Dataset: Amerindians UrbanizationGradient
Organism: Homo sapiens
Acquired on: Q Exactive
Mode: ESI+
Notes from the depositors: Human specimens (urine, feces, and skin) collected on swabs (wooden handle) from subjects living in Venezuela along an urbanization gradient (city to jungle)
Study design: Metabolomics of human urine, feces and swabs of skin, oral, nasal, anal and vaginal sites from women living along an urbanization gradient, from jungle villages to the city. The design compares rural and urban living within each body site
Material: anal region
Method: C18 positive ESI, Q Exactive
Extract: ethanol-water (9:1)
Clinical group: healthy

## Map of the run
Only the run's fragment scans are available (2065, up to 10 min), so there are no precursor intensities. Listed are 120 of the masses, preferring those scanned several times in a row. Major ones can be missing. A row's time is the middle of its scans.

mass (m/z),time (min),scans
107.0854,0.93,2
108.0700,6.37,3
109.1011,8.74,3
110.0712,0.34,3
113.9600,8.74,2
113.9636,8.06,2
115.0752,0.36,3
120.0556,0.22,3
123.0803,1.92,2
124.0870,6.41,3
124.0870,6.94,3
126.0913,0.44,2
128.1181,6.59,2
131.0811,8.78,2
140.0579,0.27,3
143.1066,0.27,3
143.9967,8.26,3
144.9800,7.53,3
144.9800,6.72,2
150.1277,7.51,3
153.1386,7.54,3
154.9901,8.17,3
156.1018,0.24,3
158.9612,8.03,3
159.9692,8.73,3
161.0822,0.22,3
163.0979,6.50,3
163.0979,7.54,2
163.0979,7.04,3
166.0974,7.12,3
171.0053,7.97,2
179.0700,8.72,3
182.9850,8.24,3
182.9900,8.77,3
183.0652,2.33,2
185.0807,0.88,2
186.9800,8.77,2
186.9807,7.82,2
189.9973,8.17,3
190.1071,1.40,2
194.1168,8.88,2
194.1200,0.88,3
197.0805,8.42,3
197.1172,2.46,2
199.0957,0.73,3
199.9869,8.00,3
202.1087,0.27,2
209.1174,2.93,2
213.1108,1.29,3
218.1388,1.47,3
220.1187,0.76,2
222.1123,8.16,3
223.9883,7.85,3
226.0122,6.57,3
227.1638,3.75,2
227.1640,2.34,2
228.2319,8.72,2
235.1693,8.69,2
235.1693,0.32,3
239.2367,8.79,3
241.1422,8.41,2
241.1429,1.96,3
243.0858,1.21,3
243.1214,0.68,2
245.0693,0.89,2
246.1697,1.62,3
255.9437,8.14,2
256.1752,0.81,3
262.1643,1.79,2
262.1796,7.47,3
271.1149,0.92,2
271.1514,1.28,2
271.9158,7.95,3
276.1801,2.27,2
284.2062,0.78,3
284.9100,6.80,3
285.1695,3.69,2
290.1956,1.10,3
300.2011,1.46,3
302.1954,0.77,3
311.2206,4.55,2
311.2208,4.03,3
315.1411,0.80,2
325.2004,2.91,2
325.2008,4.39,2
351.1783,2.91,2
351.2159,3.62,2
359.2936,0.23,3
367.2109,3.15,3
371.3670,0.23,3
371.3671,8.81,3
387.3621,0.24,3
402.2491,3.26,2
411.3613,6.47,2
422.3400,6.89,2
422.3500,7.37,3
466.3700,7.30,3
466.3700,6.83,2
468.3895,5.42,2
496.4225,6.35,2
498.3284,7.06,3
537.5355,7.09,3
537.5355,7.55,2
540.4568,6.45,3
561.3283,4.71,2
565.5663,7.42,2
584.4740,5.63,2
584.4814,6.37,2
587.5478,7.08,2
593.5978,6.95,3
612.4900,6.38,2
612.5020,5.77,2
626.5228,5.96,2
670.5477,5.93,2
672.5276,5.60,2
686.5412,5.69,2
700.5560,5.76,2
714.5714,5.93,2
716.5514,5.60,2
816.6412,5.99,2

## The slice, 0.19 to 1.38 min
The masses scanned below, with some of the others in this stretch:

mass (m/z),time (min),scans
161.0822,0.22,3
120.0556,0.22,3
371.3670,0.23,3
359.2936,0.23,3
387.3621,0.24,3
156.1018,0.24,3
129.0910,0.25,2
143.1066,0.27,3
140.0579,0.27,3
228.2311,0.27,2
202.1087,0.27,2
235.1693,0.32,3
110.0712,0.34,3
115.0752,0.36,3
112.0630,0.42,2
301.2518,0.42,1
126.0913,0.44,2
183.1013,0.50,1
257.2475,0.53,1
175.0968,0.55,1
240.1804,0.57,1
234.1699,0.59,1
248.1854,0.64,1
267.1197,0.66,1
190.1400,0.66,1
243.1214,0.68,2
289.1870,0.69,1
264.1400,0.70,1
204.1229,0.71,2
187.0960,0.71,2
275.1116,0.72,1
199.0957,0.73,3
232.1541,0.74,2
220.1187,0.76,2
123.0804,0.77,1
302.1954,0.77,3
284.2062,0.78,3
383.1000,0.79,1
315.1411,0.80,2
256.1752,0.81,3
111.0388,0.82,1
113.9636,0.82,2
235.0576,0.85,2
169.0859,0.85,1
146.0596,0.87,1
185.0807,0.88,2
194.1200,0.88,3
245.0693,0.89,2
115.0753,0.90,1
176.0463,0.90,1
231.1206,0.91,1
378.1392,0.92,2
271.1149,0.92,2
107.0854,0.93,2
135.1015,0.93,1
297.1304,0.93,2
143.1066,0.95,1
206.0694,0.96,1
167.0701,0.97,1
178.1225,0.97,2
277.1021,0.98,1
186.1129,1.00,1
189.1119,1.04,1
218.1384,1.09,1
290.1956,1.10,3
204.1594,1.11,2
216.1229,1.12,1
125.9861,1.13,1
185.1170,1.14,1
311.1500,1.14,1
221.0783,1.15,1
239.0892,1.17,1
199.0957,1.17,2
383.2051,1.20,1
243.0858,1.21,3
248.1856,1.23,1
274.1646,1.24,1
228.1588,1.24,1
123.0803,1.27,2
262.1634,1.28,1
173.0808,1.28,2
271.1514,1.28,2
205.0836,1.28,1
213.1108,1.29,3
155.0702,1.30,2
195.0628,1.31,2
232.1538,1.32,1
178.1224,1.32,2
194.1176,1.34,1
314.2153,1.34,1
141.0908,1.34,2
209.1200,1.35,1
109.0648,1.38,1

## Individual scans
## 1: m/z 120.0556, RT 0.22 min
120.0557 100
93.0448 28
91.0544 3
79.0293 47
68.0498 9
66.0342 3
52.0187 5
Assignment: Ion formula C6H6N3+; adduct and structure open.
Annotated peaks:
  52.0187 C3H2N+ (C3H4N2 lost)
  66.0342 C4H4N+ (C2H2N2 lost)
  79.0293 C4H3N2+ (C2H3N lost)
  93.0448 C5H5N2+ (HCN lost)
  120.0557 precursor

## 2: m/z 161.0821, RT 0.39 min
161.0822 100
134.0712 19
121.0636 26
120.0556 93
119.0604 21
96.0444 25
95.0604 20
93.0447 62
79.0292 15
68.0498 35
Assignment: Ion formula C8H9N4+; adduct and structure open.
Annotated peaks:
  68.0498 C4H6N+ (C4H3N3 lost)
  79.0292 C4H3N2+ (C4H6N2 lost)
  93.0447 C5H5N2+ (C3H4N2 lost)
  95.0604 C5H7N2+ (C3H2N2 lost)
  119.0604 C7H7N2+ (CH2N2 lost)
  120.0556 C6H6N3+ (C2H3N lost)
  121.0636 C6H7N3+•
  134.0712 C7H8N3+ (HCN lost)
  161.0822 precursor

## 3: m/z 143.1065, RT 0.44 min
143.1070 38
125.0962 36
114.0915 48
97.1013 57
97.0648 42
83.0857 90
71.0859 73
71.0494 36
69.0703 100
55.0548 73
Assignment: Ion C8H15O2+, likely [M+H]+ of C8H14O2; structure open.
Structure candidates for C8H14O2 [M+H]+, most likely first:
  CCCC1CCCC(=O)O1: 10%
  none of these: 90%
Annotated peaks:
  55.0548 C4H7+ (C4H8O2 lost)
  69.0703 C5H9+ (C3H6O2 lost)
  71.0494 C4H7O+ (C4H8O lost)
  71.0859 C5H11+ (C3H4O2 lost)
  83.0857 C6H11+ (C2H4O2 lost)
  97.0648 C6H9O+ (C2H6O lost)
  97.1013 C7H13+ (CH2O2 lost)
  143.1070 precursor

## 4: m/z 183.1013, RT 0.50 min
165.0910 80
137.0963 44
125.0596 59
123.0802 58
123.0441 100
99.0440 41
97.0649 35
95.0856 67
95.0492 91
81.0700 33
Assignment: Ion formula C10H15O3+; adduct and structure open.
Annotated peaks:
  81.0700 C6H9+
  95.0492 C6H7O+ (C4H8O2 lost)
  95.0856 C7H11+ (C3H4O3 lost)
  97.0649 C6H9O+ (C4H6O2 lost)
  99.0440 C5H7O2+ (C5H8O lost)
  123.0441 C7H7O2+ (C3H8O lost)
  125.0596 C7H9O2+ (C3H6O lost)
  137.0963 C9H13O+ (CH2O2 lost)
  165.0910 C10H13O2+ (H2O lost)

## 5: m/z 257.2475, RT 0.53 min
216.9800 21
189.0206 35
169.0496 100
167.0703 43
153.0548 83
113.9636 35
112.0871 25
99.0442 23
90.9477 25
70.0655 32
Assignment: Formula: undetermined. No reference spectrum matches.

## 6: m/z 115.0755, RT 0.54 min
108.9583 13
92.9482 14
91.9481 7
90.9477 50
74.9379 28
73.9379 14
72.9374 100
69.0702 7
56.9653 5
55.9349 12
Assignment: Ion C6H11O2+, likely [M+H]+ of C6H10O2; structure open. Some main peaks are unassigned, so the spectrum may be mixed.

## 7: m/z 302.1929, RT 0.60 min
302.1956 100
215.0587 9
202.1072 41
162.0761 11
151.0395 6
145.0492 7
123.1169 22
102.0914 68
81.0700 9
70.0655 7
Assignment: Small ions: 123.1169 C9H15+, 102.0914 C5H12NO+, 81.0700 C6H9+, 70.0655 C4H8N+. Formula: undetermined. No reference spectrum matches.

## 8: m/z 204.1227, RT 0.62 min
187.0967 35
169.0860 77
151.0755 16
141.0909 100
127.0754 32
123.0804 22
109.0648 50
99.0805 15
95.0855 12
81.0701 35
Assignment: Ion C9H18NO4+, likely [M+NH4]+ of C9H14O4; structure open.
Annotated peaks:
  81.0701 C6H9+
  95.0855 C7H11+
  99.0805 C6H11O+
  109.0648 C7H9O+
  127.0754 C7H11O2+ (C2H7NO2 lost)
  141.0909 C8H13O2+ (CH5NO2 lost)
  151.0755 C9H11O2+ (2 H2O + NH3 lost)
  169.0860 C9H13O3+ (H2O + NH3 lost)
  187.0967 C9H15O4+ (NH3 lost)

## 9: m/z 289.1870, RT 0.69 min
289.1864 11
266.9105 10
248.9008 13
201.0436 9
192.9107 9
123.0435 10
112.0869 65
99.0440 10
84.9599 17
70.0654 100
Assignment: Ranked ion formulas (unconfirmed): C12H25N4O4+, score 0.62. The first would be C12H24N4O4 as [M+H]+. Under C12H25N4O4+: assigned product ions: 123.0435 C7H7O2+, 112.0869 C5H10N3+, 99.0440 C5H7O2+, 70.0654 C4H8N+. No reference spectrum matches.

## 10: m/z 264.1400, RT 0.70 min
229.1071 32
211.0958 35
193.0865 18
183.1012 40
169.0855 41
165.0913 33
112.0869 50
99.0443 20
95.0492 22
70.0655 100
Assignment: Ion formula probably C9H23NNaO6+. This ion alone may not settle the call.

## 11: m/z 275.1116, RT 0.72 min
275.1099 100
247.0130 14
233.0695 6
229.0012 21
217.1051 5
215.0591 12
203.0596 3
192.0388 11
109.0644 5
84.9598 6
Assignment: Formula: undetermined. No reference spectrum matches.

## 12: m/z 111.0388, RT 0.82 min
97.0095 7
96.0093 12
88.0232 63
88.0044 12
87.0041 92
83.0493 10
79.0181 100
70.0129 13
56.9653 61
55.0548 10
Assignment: Formula: undetermined. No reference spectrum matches.

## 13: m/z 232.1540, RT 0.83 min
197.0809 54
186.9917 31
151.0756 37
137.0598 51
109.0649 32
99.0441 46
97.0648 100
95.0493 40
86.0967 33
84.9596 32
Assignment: Ion formula C11H22NO4+; adduct and structure open.
Annotated peaks:
  95.0493 C6H7O+
  97.0648 C6H9O+
  99.0441 C5H7O2+
  109.0649 C7H9O+
  137.0598 C8H9O2+
  151.0756 C9H11O2+

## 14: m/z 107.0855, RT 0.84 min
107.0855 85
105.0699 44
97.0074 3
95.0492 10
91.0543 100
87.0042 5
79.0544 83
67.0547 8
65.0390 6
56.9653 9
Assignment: Ion formula C8H11+; adduct and structure open. May be an in-source fragment.
Annotated peaks:
  65.0390 C5H5+ (C3H6 lost)
  67.0547 C5H7+ (C3H4 lost)
  79.0544 C6H7+ (C2H4 lost)
  91.0543 C7H7+ (CH4 lost)
  107.0855 precursor

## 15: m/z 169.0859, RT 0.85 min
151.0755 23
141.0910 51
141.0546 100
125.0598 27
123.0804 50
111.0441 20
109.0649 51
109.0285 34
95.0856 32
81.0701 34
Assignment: Ion formula C9H13O3+; adduct and structure open.
Annotated peaks:
  81.0701 C6H9+ (C3H4O3 lost)
  95.0856 C7H11+ (C2H2O3 lost)
  109.0285 C6H5O2+ (C3H8O lost)
  109.0649 C7H9O+ (C2H4O2 lost)
  111.0441 C6H7O2+ (C3H6O lost)
  125.0598 C7H9O2+ (C2H4O lost)
  141.0546 C7H9O3+ (C2H4 lost)
  141.0910 C8H13O2+ (CO lost)
  151.0755 C9H11O2+ (H2O lost)

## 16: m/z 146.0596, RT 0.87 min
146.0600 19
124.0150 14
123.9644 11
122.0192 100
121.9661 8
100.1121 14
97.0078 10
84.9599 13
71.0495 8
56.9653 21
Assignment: Ion formula probably C9H8NO+. A better scan would help confirm this. Some main peaks are unassigned, so the spectrum may be mixed.

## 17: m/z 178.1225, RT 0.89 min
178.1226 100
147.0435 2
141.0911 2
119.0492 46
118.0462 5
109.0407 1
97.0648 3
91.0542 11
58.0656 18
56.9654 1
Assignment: Ion formula C11H16NO+; adduct and structure open.
Structure candidates for C11H16NO [M]+, most likely first:
  (3-formylphenyl)methyl-trimethylazanium, C[N+](C)(C)Cc1cccc(C=O)c1: 30%
  (2-formylphenyl)methyl-trimethylazanium, C[N+](C)(C)Cc1ccccc1C=O: 27%
  trimethyl(phenacyl)azanium, C[N+](C)(C)CC(=O)c1ccccc1: 16%
  (4-formylphenyl)methyl-trimethylazanium, C[N+](C)(C)Cc1ccc(C=O)cc1: 4%
  none of these: 23%
Annotated peaks:
  58.0656 C3H8N+
  91.0542 C7H7+ (C4H9NO lost)
  97.0648 C6H9O+ (C5H7N lost)
  119.0492 C8H7O+ (C3H9N lost)
  178.1226 precursor

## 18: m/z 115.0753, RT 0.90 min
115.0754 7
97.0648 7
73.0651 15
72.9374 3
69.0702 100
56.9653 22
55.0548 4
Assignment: Ion C6H11O2+, likely [M+H]+ of C6H10O2; structure open. Likely class: Lactones.
Structure candidates for C6H10O2 [M+H]+, most likely first:
  Caprolactone, O=C1CCCCCO1: 26%
  5-Hexanolide, CC1CCCC(=O)O1: 5%
  Gamma-Caprolactone, CCC1CCC(=O)O1: 4%
  none of these: 65%
Annotated peaks:
  55.0548 C4H7+ (C2H4O2 lost)
  69.0702 C5H9+ (CH2O2 lost)
  73.0651 C4H9O+ (C2H2O lost)
  97.0648 C6H9O+ (H2O lost)
  115.0754 precursor

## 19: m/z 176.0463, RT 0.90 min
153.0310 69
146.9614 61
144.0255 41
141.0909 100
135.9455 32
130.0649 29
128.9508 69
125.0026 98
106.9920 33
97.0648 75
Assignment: Small ions: 97.0648 C6H9O+. Formula: undetermined. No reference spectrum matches.

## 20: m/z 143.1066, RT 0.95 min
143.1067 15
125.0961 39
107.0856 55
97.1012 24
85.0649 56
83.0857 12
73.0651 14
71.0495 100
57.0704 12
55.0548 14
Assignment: Ion formula C8H15O2+; adduct and structure open.
Annotated peaks:
  55.0548 C4H7+ (C4H8O2 lost)
  57.0704 C4H9+ (C4H6O2 lost)
  71.0495 C4H7O+ (C4H8O lost)
  73.0651 C4H9O+ (C4H6O lost)
  83.0857 C6H11+ (C2H4O2 lost)
  85.0649 C5H9O+ (C3H6O lost)
  97.1012 C7H13+ (CH2O2 lost)
  107.0856 C8H11+ (2 H2O lost)
  143.1067 precursor

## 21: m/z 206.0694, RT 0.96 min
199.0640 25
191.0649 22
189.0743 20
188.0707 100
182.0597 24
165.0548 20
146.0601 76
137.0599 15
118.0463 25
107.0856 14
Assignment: Reads as calcium adduct ion (CaC6H16NO4+).

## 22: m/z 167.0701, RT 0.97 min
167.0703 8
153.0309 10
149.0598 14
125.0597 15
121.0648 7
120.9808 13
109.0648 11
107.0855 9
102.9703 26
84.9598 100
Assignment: Ion formula C9H11O3+; adduct and structure open. Some main peaks are unassigned, so the spectrum may be mixed.

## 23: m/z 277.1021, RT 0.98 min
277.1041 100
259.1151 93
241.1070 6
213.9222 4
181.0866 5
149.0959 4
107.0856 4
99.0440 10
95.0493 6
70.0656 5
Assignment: Small ions: 95.0493 C6H7O+, 70.0656 C4H8N+. Formula: undetermined. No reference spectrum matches.

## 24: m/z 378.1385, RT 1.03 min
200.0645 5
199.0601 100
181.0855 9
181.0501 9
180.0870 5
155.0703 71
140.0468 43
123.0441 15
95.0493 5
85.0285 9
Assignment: [M+NH4]+ of C15H20O10: Glucosyringic acid, COc1cc(C(=O)O)cc(OC)c1OC1OC(CO)C(O)C(O)C1O, or an isomer much like it. Likely class: Tannins.
Structure candidates for C15H20O10 [M+NH4]+, most likely first:
  Glucosyringic acid, COc1cc(C(=O)O)cc(OC)c1OC1OC(CO)C(O)C(O)C1O: 40%
  Benzoic acid + 1O, 2MeO, O-Hex, COc1cc(C(=O)OC2OC(CO)C(O)C(O)C2O)cc(OC)c1O: 12%
  none of these: 48%
Annotated peaks:
  85.0285 C4H5O2+
  95.0493 C6H7O+
  123.0441 C7H7O2+
  140.0468 C7H8O3+•
  155.0703 C8H11O3+
  180.0870 C6H14NO5+
  181.0501 C9H9O4+
  181.0855 C10H13O3+
  199.0601 C9H11O5+

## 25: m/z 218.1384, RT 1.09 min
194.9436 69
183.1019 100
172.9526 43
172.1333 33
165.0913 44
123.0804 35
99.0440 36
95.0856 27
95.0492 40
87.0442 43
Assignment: Ion formula C10H20NO4+; adduct and structure open.
Annotated peaks:
  87.0442 C4H7O2+
  95.0492 C6H7O+
  95.0856 C7H11+
  99.0440 C5H7O2+
  165.0913 C10H13O2+ (2 H2O + NH3 lost)
  172.1333 C9H18NO2+ (CH2O2 lost)
  183.1019 C10H15O3+ (H2O + NH3 lost)

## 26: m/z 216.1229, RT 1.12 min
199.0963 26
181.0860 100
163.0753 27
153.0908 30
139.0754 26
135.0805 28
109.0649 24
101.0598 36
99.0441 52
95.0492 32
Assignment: Ion formula C10H18NO4+; adduct and structure open.
Annotated peaks:
  95.0492 C6H7O+
  99.0441 C5H7O2+
  101.0598 C5H9O2+
  109.0649 C7H9O+
  135.0805 C9H11O+
  139.0754 C8H11O2+ (C2H7NO2 lost)
  153.0908 C9H13O2+ (CH5NO2 lost)
  163.0753 C10H11O2+ (2 H2O + NH3 lost)
  181.0860 C10H13O3+ (H2O + NH3 lost)
  199.0963 C10H15O4+ (NH3 lost)

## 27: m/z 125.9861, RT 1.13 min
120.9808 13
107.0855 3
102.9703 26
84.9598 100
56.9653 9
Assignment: Reads as calcium adduct ion (CaC3H4NO2+).

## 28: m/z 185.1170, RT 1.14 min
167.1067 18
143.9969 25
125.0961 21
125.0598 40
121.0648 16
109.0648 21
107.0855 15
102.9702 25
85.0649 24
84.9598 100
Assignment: Ion C10H17O3+, likely [M+H]+ of C10H16O3; structure open.
Annotated peaks:
  85.0649 C5H9O+
  107.0855 C8H11+ (C2H6O3 lost)
  109.0648 C7H9O+ (C3H8O2 lost)
  121.0648 C8H9O+
  125.0598 C7H9O2+ (C3H8O lost)
  167.1067 C10H15O2+ (H2O lost)

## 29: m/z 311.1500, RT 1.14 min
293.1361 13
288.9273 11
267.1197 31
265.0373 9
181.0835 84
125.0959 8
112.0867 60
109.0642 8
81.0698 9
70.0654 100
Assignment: Small ions: 112.0867 C5H10N3+, 81.0698 C6H9+, 70.0654 C4H8N+. Possible markers: 70.0654 (proline immonium). Formula: undetermined. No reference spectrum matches.

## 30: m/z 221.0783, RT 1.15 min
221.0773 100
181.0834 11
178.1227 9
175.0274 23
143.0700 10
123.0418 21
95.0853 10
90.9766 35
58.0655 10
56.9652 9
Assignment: Ion C10H14NaO4+, likely [M+Na]+ of C10H14O4; structure open. This ion alone may not settle the call.
Annotated peaks:
  95.0853 C7H11+
  123.0418 C5H8NaO2+ (C5H6O2 lost)
  143.0700 C7H11O3+ (C3H3NaO lost)
  221.0773 precursor

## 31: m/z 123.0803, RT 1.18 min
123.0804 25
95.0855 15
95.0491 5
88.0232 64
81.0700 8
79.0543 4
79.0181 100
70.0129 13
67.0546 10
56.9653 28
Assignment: Ion C8H11O+, likely [M+H]+ of C8H10O; structure open.
Annotated peaks:
  67.0546 C5H7+ (C3H4O lost)
  79.0181 C5H3O+ (C3H8 lost)
  81.0700 C6H9+ (C2H2O lost)
  95.0491 C6H7O+ (C2H4 lost)
  95.0855 C7H11+ (CO lost)

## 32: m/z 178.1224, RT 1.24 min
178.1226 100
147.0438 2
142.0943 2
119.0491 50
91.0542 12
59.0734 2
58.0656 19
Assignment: Ion formula C11H16NO+; adduct and structure open.
Structure candidates for C11H16NO [M]+, most likely first:
  (3-formylphenyl)methyl-trimethylazanium, C[N+](C)(C)Cc1cccc(C=O)c1: 30%
  (2-formylphenyl)methyl-trimethylazanium, C[N+](C)(C)Cc1ccccc1C=O: 27%
  trimethyl(phenacyl)azanium, C[N+](C)(C)CC(=O)c1ccccc1: 16%
  (4-formylphenyl)methyl-trimethylazanium, C[N+](C)(C)Cc1ccc(C=O)cc1: 4%
  none of these: 23%
Annotated peaks:
  58.0656 C3H8N+
  91.0542 C7H7+ (C4H9NO lost)
  119.0491 C8H7O+ (C3H9N lost)
  178.1226 precursor

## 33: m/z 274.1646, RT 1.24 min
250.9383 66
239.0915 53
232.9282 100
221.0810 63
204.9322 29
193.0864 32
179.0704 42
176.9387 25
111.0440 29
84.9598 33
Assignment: Ion formula probably C13H24NO5+. Some main peaks are unassigned, so the spectrum may be mixed.

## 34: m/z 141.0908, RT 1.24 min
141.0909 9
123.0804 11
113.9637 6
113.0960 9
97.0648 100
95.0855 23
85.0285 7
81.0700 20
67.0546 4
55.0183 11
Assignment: Ion formula C8H13O2+; adduct and structure open.
Annotated peaks:
  55.0183 C3H3O+ (C5H10O lost)
  67.0546 C5H7+ (C3H6O2 lost)
  81.0700 C6H9+ (C2H4O2 lost)
  85.0285 C4H5O2+ (C4H8 lost)
  95.0855 C7H11+ (CH2O2 lost)
  97.0648 C6H9O+ (C2H4O lost)
  113.0960 C7H13O+ (CO lost)
  141.0909 precursor

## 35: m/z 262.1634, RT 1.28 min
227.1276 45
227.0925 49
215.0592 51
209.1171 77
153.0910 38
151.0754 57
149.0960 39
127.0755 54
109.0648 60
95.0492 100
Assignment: Ion C12H24NO5+, likely [M+NH4]+ of C12H20O5; structure open.
Annotated peaks:
  95.0492 C6H7O+
  109.0648 C7H9O+
  127.0755 C7H11O2+
  149.0960 C10H13O+
  151.0754 C9H11O2+
  153.0910 C9H13O2+
  209.1171 C12H17O3+ (2 H2O + NH3 lost)
  227.1276 C12H19O4+ (H2O + NH3 lost)

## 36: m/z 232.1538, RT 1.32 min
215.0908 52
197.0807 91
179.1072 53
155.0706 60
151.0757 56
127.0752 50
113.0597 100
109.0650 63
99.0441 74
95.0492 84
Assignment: Ion formula C11H22NO4+; adduct and structure open.
Annotated peaks:
  95.0492 C6H7O+
  99.0441 C5H7O2+
  109.0650 C7H9O+
  113.0597 C6H9O2+
  127.0752 C7H11O2+
  151.0757 C9H11O2+
  155.0706 C8H11O3+
  179.1072 C11H15O2+ (2 H2O + NH3 lost)

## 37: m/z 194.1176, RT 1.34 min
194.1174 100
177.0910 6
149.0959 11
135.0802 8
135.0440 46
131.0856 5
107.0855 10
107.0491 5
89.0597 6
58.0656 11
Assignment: Ion formula C11H16NO2+; adduct and structure open.
Annotated peaks:
  107.0491 C7H7O+ (C4H9NO lost)
  107.0855 C8H11+ (C3H5NO2 lost)
  131.0856 C10H11+ (CH5NO2 lost)
  135.0440 C8H7O2+ (C3H9N lost)
  135.0802 C9H11O+ (C2H5NO lost)
  149.0959 C10H13O+ (CH3NO lost)
  177.0910 C11H13O2+ (NH3 lost)
  194.1174 precursor

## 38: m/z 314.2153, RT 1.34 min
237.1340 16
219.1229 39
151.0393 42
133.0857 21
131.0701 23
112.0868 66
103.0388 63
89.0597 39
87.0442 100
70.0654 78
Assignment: Small ions: 112.0868 C5H10N3+, 103.0388 C4H7O3+, 89.0597 C4H9O2+, 87.0442 C4H7O2+, 70.0654 C4H8N+. Possible markers: 89.0597 (polyethylene glycol unit), 70.0654 (proline immonium). Formula: undetermined. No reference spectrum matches.

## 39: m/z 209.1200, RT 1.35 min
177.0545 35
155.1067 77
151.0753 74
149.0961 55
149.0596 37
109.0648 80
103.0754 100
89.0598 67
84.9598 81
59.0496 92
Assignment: Ion formula C12H17O3+; adduct and structure open.
Annotated peaks:
  59.0496 C3H7O+
  103.0754 C5H11O2+
  109.0648 C7H9O+
  149.0596 C9H9O2+ (C3H8O lost)
  149.0961 C10H13O+ (C2H4O2 lost)
  151.0753 C9H11O2+ (C3H6O lost)
  155.1067 C9H15O2+ (C3H2O lost)

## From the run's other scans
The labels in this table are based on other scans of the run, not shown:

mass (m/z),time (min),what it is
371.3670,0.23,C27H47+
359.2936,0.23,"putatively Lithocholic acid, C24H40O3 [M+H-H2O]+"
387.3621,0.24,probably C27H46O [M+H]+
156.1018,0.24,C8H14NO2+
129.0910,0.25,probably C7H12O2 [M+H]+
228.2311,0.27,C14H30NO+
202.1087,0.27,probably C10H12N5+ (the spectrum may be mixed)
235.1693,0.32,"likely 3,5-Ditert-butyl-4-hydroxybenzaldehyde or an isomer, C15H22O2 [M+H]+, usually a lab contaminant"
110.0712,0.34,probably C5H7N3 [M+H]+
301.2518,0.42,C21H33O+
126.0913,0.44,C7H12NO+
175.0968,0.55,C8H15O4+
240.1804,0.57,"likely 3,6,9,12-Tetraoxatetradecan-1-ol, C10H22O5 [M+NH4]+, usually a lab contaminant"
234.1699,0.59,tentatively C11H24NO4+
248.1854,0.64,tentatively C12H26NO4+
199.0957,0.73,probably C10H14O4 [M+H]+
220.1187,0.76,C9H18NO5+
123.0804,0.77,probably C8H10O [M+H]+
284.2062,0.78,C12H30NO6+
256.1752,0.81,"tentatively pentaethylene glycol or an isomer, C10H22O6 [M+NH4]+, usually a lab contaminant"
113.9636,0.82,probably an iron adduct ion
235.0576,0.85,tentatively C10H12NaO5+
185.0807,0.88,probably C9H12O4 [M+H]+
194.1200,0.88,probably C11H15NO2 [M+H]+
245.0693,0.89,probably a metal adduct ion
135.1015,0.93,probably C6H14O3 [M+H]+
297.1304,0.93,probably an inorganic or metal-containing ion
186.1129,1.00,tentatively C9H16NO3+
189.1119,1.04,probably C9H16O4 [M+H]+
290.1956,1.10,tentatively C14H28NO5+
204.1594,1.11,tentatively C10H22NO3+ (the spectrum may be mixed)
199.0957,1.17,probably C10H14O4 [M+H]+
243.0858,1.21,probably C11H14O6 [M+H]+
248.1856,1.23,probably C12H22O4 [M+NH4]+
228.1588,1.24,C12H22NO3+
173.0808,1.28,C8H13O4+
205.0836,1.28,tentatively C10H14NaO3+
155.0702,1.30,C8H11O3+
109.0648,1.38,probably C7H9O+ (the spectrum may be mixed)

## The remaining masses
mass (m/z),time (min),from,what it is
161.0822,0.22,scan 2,C8H9N4+
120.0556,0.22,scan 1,C6H6N3+
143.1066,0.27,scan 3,probably C8H14O2 [M+H]+
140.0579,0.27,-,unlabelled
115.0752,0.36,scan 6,probably C6H10O2 [M+H]+ (the spectrum may be mixed)
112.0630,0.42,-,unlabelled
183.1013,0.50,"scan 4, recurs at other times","C10H15O3+ (perhaps background, or a peak's tail)"
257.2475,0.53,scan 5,unlabelled
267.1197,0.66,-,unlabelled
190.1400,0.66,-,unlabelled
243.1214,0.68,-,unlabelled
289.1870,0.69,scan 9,unlabelled
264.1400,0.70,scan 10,tentatively C9H23NNaO6+
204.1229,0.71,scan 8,probably C9H14O4 [M+NH4]+
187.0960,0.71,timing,probably [M+H]+ of the molecule that gives 204.1229 (C9H14O4)
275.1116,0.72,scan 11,unlabelled
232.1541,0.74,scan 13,C11H22NO4+
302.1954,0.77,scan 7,unlabelled
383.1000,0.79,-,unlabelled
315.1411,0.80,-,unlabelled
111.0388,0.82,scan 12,unlabelled
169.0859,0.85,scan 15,C9H13O3+
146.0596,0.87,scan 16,tentatively C9H8NO+ (the spectrum may be mixed)
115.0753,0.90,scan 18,probably C6H10O2 [M+H]+
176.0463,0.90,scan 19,unlabelled
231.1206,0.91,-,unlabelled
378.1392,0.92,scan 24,"Glucosyringic acid or an isomer, C15H20O10 [M+NH4]+"
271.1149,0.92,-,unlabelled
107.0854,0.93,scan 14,C8H11+
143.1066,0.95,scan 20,C8H15O2+
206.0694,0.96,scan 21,probably a calcium adduct ion
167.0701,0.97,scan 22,probably C9H11O3+ (the spectrum may be mixed)
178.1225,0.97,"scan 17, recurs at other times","C11H16NO+ (perhaps background, or a peak's tail)"
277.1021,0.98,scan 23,unlabelled
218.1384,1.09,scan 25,C10H20NO4+
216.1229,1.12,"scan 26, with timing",probably [M+NH4]+ of the molecule that gives 199.0957 (C10H14O4)
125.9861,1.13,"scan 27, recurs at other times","probably a calcium adduct ion (perhaps background, or a peak's tail)"
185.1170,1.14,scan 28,probably C10H16O3 [M+H]+
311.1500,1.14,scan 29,unlabelled
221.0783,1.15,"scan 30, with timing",probably [M+Na]+ of the molecule that gives 199.0957 (C10H14O4)
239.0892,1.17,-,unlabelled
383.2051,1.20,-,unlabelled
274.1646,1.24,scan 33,tentatively C13H24NO5+ (the spectrum may be mixed)
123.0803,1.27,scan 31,probably C8H10O [M+H]+
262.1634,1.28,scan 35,probably C12H20O5 [M+NH4]+
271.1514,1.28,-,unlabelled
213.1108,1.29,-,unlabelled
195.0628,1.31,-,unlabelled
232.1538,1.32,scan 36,C11H22NO4+
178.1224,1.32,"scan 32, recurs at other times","C11H16NO+ (perhaps background, or a peak's tail)"
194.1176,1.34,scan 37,C11H16NO2+
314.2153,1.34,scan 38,unlabelled
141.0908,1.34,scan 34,C8H13O2+
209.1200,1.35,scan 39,C12H17O3+

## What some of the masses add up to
- At 0.71 min, 2 masses probably come from one molecule, C9H14O4: 204.1229 [M+NH4]+ and 187.0960 [M+H]+.
- At 1.17 min, 3 masses probably come from one molecule, C10H14O4: 199.0957 [M+H]+, 221.0783 [M+Na]+ and 216.1229 [M+NH4]+.